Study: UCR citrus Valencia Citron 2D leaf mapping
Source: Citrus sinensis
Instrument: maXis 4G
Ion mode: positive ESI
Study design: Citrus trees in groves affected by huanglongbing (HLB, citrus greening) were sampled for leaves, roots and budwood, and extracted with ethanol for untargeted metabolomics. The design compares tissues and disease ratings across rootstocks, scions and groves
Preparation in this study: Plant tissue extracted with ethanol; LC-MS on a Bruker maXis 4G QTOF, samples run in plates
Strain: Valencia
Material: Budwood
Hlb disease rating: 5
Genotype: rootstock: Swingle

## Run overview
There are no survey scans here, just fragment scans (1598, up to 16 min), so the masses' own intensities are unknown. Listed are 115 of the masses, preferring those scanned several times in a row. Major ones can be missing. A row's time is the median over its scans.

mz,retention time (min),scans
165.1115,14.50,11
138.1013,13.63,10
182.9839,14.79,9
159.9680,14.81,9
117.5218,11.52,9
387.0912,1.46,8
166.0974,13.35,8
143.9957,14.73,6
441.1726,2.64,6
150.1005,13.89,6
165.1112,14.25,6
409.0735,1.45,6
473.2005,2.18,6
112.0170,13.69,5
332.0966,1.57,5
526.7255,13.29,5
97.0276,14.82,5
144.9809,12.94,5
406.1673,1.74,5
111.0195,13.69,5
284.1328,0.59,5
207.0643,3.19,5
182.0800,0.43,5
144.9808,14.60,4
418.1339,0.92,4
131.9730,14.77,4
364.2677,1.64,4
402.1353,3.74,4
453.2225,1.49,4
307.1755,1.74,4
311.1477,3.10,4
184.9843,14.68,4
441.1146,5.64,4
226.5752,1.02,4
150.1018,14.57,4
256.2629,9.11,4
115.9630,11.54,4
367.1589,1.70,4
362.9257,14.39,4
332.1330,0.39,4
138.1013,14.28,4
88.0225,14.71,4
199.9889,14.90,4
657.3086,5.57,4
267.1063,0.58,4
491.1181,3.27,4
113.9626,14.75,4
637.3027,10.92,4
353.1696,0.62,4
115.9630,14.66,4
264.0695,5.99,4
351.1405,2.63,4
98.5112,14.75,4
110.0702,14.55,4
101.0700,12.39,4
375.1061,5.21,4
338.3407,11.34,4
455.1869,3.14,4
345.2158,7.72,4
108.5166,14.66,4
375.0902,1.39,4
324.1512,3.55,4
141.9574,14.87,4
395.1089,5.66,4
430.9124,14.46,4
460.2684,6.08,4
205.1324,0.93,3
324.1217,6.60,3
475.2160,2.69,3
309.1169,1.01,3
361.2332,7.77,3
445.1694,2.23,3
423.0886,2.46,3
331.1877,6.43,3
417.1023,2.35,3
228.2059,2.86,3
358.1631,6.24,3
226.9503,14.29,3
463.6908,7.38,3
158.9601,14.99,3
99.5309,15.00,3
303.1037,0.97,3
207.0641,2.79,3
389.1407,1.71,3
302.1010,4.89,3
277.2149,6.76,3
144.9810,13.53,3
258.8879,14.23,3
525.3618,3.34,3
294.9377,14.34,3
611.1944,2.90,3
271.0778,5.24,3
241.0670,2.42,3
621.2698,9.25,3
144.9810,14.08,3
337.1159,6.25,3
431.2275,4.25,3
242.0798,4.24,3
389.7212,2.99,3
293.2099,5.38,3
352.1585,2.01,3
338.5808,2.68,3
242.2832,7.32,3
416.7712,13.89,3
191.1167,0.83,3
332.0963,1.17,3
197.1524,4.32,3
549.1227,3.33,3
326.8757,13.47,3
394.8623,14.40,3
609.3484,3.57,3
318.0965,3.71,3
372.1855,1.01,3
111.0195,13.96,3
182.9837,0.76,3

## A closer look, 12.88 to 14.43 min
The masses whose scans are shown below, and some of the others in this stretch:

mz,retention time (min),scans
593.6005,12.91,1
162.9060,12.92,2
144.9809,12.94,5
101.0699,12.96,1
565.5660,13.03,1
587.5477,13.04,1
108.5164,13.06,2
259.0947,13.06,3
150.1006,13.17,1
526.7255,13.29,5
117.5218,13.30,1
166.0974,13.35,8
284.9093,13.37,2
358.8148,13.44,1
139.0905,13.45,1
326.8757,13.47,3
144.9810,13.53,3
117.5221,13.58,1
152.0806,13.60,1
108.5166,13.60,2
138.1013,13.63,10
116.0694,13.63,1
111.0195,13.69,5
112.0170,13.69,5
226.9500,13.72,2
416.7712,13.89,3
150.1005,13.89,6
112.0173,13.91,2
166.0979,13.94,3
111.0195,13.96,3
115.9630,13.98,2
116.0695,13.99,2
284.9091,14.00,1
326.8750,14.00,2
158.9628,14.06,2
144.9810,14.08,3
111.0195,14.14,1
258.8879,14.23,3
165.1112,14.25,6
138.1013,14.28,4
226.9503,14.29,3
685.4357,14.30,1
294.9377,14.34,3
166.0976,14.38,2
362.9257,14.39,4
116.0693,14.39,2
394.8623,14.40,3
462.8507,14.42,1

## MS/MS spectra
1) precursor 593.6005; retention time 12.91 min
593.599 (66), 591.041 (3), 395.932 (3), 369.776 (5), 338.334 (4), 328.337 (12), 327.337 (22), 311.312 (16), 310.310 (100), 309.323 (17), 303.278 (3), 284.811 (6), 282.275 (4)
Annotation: Tentatively CCCCCCCCCCCCCCCCCC(=O)NCCNC(=O)CCCCCCCCCCCCCCCCC or a related isomer (C38H76N2O2, [M+H]+). Likely class: Fatty Acyls. This scan alone may not settle the call.
Assigned peaks:
309.323: C20H41N2+
310.310: C20H40NO+
327.337: C20H43N2O+
593.599: C38H77N2O2+ precursor

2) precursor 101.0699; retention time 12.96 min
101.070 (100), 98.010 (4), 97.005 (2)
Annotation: Tentative composition C4H9N2O+. This scan alone may not settle the call.

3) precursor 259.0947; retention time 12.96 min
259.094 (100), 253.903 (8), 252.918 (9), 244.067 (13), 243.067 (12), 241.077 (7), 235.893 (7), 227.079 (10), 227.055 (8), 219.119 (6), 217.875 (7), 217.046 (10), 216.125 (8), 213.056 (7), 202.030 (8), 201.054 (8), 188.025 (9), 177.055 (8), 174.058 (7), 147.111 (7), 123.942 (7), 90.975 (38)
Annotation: Composition C15H15O4+; not identified further. This scan alone may not settle the call.

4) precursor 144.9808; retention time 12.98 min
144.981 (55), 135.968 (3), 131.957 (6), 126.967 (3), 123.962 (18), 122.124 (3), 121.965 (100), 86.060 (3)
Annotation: Reads as inorganic or metal-containing ion.

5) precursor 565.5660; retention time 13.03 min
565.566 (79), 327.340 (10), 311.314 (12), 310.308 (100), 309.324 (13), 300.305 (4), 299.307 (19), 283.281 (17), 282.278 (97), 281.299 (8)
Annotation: [M+H]+ of C36H72N2O2; probably N-[2-(hexadecanoylamino)ethyl]octadecanamide, CCCCCCCCCCCCCCCCCC(=O)NCCNC(=O)CCCCCCCCCCCCCCC or a near isomer.
Assigned peaks:
282.278: C18H36NO+
299.307: C18H39N2O+
309.324: C20H41N2+
310.308: C20H40NO+
565.566: C36H73N2O2+ precursor

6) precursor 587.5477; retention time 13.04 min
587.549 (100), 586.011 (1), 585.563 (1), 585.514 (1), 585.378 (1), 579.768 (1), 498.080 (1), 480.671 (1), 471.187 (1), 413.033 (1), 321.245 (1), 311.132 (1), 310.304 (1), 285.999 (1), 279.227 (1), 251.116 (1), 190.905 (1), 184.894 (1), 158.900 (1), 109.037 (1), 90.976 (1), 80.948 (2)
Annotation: Comes out with scan 5, and together they fit one molecule, C36H72N2O2, as [M+H]+ there and [M+Na]+ here. The ion is then C36H72N2NaO2+.

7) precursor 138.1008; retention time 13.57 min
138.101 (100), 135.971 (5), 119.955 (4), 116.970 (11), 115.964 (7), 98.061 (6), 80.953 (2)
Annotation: Tentative composition C7H12N3+. This scan alone may not settle the call.

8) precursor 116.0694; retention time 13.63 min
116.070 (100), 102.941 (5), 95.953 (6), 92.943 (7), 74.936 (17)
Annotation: Tentative composition C5H10NO2+. This scan alone may not settle the call.

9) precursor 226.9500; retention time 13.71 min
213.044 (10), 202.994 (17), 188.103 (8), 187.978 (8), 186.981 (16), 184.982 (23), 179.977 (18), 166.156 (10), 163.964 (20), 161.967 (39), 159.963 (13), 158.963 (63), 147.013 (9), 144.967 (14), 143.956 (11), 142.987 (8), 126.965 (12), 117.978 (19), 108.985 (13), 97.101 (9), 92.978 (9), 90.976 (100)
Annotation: Reads as salt cluster ion.

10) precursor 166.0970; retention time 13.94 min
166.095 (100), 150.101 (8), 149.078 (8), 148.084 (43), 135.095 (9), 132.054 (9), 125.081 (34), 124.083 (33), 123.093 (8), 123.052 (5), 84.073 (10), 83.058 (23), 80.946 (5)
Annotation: Ion C8H12N3O+, likely [M+H]+ of C8H11N3O; structure open.

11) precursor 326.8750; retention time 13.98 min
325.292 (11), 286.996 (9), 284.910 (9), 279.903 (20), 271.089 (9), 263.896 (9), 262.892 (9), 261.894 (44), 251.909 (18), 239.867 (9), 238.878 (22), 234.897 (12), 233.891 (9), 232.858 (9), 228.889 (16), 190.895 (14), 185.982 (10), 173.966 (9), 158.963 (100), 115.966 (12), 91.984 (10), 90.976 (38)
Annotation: Likely salt cluster ion: C2H6O6Cl2Na4K+. This scan alone may not settle the call.

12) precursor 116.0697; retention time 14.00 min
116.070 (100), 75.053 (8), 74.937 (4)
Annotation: Tentative composition C5H10NO2+.

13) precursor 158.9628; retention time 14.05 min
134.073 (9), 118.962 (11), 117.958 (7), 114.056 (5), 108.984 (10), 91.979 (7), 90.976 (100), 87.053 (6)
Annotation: Reads as salt cluster ion.

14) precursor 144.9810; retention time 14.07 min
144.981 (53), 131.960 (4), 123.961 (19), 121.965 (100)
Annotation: Reads as inorganic or metal-containing ion.

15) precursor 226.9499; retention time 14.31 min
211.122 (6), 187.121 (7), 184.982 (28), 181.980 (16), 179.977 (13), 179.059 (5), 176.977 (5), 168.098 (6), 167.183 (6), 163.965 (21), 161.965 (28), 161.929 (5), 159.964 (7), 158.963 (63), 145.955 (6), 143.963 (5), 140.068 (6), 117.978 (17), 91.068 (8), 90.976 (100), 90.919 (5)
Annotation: Reads as salt cluster ion.

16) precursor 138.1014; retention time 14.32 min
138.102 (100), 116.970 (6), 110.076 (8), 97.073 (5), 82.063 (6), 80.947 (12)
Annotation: Composition C7H12N3+; not identified further. This scan alone may not settle the call.

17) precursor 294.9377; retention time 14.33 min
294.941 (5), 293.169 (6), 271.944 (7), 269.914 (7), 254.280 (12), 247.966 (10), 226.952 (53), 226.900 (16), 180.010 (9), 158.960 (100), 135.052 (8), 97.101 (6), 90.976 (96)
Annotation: Reads as salt cluster ion.

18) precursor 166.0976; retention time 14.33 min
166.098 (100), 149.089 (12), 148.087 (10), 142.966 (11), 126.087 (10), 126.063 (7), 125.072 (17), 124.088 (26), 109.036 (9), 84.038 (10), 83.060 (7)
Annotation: Tentative composition C8H12N3O+. This scan alone may not settle the call.

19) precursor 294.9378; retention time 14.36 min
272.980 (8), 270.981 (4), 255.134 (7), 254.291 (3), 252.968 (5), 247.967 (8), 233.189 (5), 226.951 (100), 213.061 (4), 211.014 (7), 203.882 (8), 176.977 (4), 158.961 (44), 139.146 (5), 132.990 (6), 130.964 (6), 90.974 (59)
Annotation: Reads as salt cluster ion.

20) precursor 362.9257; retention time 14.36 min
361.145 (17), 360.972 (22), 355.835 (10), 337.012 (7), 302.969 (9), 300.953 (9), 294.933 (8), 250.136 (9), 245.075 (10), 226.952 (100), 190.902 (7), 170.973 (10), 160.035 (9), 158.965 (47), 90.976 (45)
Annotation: Reads as salt cluster ion.

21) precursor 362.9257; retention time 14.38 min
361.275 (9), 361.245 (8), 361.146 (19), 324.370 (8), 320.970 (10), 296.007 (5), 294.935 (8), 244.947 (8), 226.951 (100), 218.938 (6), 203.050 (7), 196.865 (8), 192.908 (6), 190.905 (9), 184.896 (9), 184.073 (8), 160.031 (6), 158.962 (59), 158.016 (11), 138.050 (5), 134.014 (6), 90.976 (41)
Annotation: Reads as salt cluster ion.

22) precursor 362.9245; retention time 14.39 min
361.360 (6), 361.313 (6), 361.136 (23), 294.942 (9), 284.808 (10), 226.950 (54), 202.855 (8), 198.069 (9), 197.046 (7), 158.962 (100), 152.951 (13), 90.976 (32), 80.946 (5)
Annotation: Reads as salt cluster ion.

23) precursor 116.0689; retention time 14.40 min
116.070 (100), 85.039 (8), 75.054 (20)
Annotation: Tentative composition C5H10NO2+. This scan alone may not settle the call.

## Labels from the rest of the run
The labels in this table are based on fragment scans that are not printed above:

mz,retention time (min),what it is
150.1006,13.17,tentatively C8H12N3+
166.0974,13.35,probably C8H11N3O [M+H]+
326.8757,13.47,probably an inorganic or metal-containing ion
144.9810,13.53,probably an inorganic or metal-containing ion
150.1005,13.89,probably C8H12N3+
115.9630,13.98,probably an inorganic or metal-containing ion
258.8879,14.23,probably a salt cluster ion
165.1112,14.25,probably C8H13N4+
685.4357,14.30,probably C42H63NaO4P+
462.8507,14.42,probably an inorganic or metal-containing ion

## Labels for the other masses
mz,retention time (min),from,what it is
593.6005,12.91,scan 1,"tentatively CCCCCCCCCCCCCCCCCC(=O)NCCNC(=O)CCCCCCCCCCCCCCCCC or an isomer, C38H76N2O2 [M+H]+, usually a lab contaminant"
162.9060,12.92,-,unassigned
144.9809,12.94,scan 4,probably an inorganic or metal-containing ion
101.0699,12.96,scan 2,tentatively C4H9N2O+
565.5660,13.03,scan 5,"likely N-[2-(hexadecanoylamino)ethyl]octadecanamide or an isomer, C36H72N2O2 [M+H]+, usually a lab contaminant"
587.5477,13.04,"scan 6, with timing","probably [M+Na]+ of the molecule that gives 565.5660 (likely N-[2-(hexadecanoylamino)ethyl]octadecanamide or an isomer), usually a lab contaminant"
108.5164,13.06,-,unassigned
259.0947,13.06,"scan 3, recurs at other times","probably C15H15O4+ (perhaps background, or a peak's tail)"
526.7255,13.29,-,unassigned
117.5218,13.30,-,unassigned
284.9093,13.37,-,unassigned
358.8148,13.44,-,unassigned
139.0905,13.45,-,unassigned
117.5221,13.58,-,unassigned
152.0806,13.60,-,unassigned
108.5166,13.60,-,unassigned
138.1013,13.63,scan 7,tentatively C7H12N3+
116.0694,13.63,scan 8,tentatively C5H10NO2+
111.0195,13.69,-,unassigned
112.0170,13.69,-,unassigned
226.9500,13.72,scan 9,probably a salt cluster ion
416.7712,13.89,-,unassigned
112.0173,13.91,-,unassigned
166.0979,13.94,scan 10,probably C8H11N3O [M+H]+
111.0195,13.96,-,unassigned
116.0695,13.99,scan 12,tentatively C5H10NO2+
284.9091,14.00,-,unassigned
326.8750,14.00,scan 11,probably a salt cluster ion
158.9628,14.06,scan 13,probably a salt cluster ion
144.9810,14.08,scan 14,probably an inorganic or metal-containing ion
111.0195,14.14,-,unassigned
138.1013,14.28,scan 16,probably C7H12N3+
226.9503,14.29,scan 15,probably a salt cluster ion
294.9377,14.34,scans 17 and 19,probably a salt cluster ion
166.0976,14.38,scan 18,tentatively C8H12N3O+
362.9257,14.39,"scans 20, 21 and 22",probably a salt cluster ion
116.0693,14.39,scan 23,tentatively C5H10NO2+
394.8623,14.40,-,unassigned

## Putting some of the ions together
- At 13.03 min, 2 masses probably come from one molecule, likely N-[2-(hexadecanoylamino)ethyl]octadecanamide or an isomer (C36H72N2O2), usually a lab contaminant: 565.5660 [M+H]+ and 587.5477 [M+Na]+.